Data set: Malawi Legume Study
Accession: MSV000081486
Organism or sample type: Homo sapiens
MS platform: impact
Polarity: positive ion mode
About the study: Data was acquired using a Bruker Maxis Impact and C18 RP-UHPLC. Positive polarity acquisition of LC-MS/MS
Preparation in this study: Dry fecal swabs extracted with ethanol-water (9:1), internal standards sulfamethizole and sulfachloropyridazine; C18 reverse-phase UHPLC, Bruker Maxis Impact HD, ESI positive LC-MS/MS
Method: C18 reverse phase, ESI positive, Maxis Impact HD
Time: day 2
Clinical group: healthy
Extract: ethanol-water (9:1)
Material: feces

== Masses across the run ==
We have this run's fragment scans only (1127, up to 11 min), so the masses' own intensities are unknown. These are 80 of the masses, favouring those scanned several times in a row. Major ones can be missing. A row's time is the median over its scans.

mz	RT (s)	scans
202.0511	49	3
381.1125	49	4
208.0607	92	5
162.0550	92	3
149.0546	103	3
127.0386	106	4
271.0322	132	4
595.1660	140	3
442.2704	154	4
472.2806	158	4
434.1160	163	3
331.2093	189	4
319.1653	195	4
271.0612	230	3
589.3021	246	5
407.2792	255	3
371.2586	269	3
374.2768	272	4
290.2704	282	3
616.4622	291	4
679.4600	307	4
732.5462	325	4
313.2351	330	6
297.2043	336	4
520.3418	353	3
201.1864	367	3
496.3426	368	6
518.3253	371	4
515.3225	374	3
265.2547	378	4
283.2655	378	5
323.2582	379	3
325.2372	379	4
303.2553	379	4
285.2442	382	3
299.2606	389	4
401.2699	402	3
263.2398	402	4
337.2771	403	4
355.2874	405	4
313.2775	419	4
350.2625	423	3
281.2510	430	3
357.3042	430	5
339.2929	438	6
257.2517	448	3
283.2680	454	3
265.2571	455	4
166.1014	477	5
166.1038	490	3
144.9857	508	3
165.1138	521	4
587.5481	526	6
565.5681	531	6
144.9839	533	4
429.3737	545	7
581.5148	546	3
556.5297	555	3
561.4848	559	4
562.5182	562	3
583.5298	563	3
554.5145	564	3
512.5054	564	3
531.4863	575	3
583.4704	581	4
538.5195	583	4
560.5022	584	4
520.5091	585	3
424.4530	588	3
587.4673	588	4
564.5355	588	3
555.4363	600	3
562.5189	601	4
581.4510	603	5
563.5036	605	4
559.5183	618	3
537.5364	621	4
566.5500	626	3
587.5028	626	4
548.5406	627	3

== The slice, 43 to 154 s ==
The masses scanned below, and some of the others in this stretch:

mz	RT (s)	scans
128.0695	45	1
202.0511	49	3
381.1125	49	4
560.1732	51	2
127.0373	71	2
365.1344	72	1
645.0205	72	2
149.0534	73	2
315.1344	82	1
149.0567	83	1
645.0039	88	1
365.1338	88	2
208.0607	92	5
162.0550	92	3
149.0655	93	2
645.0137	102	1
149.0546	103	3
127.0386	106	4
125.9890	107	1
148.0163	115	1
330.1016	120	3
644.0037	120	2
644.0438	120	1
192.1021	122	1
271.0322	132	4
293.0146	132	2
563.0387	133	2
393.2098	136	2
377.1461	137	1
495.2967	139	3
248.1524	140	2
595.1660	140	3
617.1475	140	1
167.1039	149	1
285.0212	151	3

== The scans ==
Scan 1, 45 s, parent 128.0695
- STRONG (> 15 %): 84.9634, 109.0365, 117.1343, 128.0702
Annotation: Best ion formula, uncertain: C6H10NO2+. A better scan would help confirm this.

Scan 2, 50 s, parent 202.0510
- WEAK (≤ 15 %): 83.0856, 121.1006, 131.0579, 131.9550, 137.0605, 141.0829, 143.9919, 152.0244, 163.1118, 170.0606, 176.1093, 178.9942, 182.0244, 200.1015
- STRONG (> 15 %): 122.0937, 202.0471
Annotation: Likely Cyclamate, O=S(=O)(O)NC1CCCCC1 (C6H13NO3S, [M+Na]+).
Candidates for C6H13NO3S [M+Na]+, with the chance of each:
  Cyclamate, O=S(=O)(O)NC1CCCCC1 0.78
  something else 0.22
Peaks:
  83.0856 = C6H11+ from *C1CCCCC1
  122.0937 = C6H13NNa+ (loss of SO3)

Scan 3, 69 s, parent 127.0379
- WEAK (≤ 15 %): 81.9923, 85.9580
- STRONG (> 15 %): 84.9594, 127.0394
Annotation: Best ion formula, uncertain: C6H7O3+. A better scan would help confirm this.

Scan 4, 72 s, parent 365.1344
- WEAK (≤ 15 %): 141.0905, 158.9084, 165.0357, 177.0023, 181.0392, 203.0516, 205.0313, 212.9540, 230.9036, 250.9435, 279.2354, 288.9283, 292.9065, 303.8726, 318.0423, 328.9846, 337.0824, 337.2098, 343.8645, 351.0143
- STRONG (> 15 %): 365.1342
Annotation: Best ion formula, uncertain: C20H22NaO5+. Another ion of the same compound would help confirm this.

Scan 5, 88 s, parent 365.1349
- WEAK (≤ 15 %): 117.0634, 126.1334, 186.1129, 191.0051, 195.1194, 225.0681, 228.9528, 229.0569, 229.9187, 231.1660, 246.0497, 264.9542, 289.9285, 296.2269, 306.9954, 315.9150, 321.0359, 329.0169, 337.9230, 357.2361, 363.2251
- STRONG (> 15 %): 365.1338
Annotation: Best ion formula, uncertain: C20H22NaO5+. Another ion of the same compound would help confirm this.

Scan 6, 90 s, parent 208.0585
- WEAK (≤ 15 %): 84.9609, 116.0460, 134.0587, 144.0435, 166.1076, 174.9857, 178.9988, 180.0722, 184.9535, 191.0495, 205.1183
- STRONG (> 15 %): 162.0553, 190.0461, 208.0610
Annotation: Best ion formula, uncertain: C10H10NO4+. A better scan would help confirm this.
Peaks:
  144.0435 = C9H6NO+ (loss of CH2O2 + H2O)
  162.0553 = C9H8NO2+ (loss of CH2O2)
  208.0610 = precursor

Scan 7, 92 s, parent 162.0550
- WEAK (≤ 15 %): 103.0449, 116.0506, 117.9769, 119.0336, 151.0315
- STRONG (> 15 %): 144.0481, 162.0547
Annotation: Composition C9H8NO2+; not identified further. May be an in-source fragment.

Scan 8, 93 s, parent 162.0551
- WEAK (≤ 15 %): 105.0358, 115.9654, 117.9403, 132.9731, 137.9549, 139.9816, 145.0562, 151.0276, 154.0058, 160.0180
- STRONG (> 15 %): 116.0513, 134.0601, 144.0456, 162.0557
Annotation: C9H8NO2+; most likely C9H7NO2 as [M+H]+. No structure assigned. A better scan would help confirm this.
Peaks:
  105.0358 = C7H5O+ (loss of C2H3NO)
  116.0513 = C8H6N+ (loss of CH2O2)
  134.0601 = C8H8NO+ (loss of CO)
  144.0456 = C9H6NO+ (loss of H2O)
  162.0557 = precursor

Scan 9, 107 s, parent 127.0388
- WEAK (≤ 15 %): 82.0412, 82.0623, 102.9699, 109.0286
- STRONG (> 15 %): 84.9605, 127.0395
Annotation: Best ion formula, uncertain: C6H7O3+.

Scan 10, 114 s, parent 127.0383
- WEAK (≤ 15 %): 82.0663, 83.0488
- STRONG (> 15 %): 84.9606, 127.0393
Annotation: Best ion formula, uncertain: C6H7O3+. A better scan would help confirm this.

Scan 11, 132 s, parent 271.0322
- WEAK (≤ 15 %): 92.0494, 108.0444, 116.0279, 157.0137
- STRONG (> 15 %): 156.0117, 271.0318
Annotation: sulfamethizole, Cc1nnc(NS(=O)(=O)c2ccc(N)cc2)s1; C9H10N4O2S2, [M+H]+. No standard was run. Class: Benzene and substituted derivatives.
Candidates for C9H10N4O2S2 [M+H]+, with the chance of each:
  sulfamethizole, Cc1nnc(NS(=O)(=O)c2ccc(N)cc2)s1 0.94
  something else 0.06
Peaks:
  92.0494 = C6H6N+ from *c1ccc(N)cc1
  108.0444 = C6H6NO+ (loss of C3H5N3OS2)
  156.0117 = C6H6NO2S+ from *S(=O)(=O)c1ccc(N)cc1
  271.0318 = precursor

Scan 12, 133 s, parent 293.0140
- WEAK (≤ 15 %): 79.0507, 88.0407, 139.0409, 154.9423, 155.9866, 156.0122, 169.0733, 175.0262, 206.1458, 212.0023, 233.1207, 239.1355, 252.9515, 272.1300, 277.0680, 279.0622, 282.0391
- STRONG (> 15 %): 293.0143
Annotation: Elutes with scan 11, and together they fit one molecule, C9H10N4O2S2, as [M+H]+ there and [M+Na]+ here. So this ion is probably C9H10N4NaO2S2+.

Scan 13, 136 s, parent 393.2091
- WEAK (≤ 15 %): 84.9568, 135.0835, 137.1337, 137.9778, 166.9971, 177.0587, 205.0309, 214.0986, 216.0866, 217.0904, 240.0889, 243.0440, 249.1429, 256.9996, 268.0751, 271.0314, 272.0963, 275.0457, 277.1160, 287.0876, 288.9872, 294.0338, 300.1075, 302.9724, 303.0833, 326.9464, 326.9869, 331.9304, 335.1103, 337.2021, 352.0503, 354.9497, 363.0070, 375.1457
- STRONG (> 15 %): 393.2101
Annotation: Composition C16H34NaO9+; not identified further. Another ion of the same compound would help confirm this.

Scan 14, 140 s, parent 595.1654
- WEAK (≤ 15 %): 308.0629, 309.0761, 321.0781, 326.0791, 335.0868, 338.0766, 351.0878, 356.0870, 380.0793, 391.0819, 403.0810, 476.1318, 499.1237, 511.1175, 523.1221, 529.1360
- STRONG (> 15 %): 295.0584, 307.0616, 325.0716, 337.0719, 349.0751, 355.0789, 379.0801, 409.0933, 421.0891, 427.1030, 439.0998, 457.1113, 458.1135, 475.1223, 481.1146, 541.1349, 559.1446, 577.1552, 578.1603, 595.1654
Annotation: Composition C27H31O15+; not identified further.
Peaks:
  307.0616 = C18H11O5+
  309.0761 = C18H13O5+
  321.0781 = C19H13O5+
  325.0716 = C18H13O6+
  335.0868 = C9H19O13+
  337.0719 = C19H13O6+
  349.0751 = C13H17O11+
  351.0878 = C20H15O6+
  355.0789 = C19H15O7+
  427.1030 = C22H19O9+ (loss of C5H12O6)
  457.1113 = C23H21O10+ (loss of C4H10O5)
  475.1223 = C23H23O11+ (loss of C4H8O4)
  481.1146 = C25H21O10+
  499.1237 = C25H23O11+
  523.1221 = C27H23O11+
  529.1360 = C26H25O12+
  541.1349 = C27H25O12+ (loss of 3 H2O)
  559.1446 = C27H27O13+ (loss of 2 H2O)
  577.1552 = C27H29O14+ (loss of H2O)
  595.1654 = precursor

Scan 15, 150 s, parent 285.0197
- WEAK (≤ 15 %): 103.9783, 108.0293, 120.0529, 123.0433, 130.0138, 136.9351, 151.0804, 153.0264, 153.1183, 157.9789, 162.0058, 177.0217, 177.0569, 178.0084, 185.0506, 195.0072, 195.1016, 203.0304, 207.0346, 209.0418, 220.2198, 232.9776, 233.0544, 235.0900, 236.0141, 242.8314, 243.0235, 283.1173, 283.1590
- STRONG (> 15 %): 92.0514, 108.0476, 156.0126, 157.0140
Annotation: [M+H]+ of C10H9ClN4O2S; best candidate, uncertain: Sulfaclozine, Nc1ccc(S(=O)(=O)Nc2cncc(Cl)n2)cc1. Class: Benzene and substituted derivatives.
Candidates for C10H9ClN4O2S [M+H]+, with the chance of each:
  Sulfaclozine, Nc1ccc(S(=O)(=O)Nc2cncc(Cl)n2)cc1 0.58
  Sulfachloropyridazine, Nc1ccc(S(=O)(=O)Nc2ccc(Cl)nn2)cc1 0.31
  sulfachlorpyrazine, Nc1ccc(S(=O)(=O)Nc2cnc(Cl)cn2)cc1 0.03
  something else 0.08
Peaks:
  156.0126 = C6H6NO2S+ (loss of C4H4ClN3)
  162.0058 = C4H5ClN3O2+ (loss of C6H5NS)
  185.0506 = C6H9N4OS+ (loss of C4HClO)
  195.0072 = C7H4ClN4O+ (loss of C3H6OS)
  203.0304 = C10H7N2OS+ (loss of H3ClN2O)

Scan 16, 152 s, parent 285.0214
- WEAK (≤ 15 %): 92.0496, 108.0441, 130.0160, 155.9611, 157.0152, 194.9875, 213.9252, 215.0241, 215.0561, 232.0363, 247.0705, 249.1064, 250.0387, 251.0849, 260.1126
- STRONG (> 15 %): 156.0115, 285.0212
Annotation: Likely Sulfachloropyridazine, Nc1ccc(S(=O)(=O)Nc2ccc(Cl)nn2)cc1 (C10H9ClN4O2S, [M+H]+). Class: Benzene and substituted derivatives.
Candidates for C10H9ClN4O2S [M+H]+, with the chance of each:
  Sulfachloropyridazine, Nc1ccc(S(=O)(=O)Nc2ccc(Cl)nn2)cc1 0.87
  Sulfaclozine, Nc1ccc(S(=O)(=O)Nc2cncc(Cl)n2)cc1 0.04
  something else 0.09
Peaks:
  92.0496 = C6H6N+ from *c1ccc(N)cc1
  108.0441 = C6H6NO+ (loss of C4H4ClN3OS)
  130.0160 = C4H5ClN3+ from *Nc1ccc(Cl)nn1
  156.0115 = C6H6NO2S+ from *S(=O)(=O)c1ccc(N)cc1
  285.0212 = precursor

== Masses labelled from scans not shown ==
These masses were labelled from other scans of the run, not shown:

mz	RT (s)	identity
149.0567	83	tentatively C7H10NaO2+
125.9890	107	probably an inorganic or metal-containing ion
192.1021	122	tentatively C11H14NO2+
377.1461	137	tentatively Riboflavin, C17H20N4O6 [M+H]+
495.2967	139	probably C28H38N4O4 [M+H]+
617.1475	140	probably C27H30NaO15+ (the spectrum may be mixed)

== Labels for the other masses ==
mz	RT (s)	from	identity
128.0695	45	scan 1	tentatively C6H10NO2+
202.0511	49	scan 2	likely Cyclamate, C6H13NO3S [M+Na]+
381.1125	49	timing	probably [2M+Na]+ of the molecule that gives 202.0511 (likely Cyclamate)
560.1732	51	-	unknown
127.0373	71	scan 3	tentatively C6H7O3+
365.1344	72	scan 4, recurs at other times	tentatively C20H22NaO5+ (perhaps background, or a peak's tail)
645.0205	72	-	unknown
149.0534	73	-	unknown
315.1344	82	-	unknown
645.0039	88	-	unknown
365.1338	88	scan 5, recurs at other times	tentatively C20H22NaO5+ (perhaps background, or a peak's tail)
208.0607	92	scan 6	tentatively C10H10NO4+
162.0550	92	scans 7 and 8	probably C9H7NO2 [M+H]+
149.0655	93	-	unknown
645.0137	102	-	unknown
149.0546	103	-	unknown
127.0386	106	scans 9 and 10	tentatively C6H7O3+
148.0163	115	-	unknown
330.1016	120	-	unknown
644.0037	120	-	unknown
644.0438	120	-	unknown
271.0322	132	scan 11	sulfamethizole, C9H10N4O2S2 [M+H]+, often an added standard
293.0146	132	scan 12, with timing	probably [M+Na]+ of the molecule that gives 271.0322 (sulfamethizole), often an added standard
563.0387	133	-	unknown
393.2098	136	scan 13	probably C16H34NaO9+
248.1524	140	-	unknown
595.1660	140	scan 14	C27H31O15+
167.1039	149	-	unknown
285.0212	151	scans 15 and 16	likely Sulfachloropyridazine, C10H9ClN4O2S [M+H]+, often an added standard

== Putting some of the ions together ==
- At 49 s, 2 masses probably come from one molecule, likely Cyclamate (C6H13NO3S): 202.0511 [M+Na]+ and 381.1125 [2M+Na]+.
- At 132 s, 2 masses probably come from one molecule, sulfamethizole (C9H10N4O2S2), often an added standard: 271.0322 [M+H]+ and 293.0146 [M+Na]+.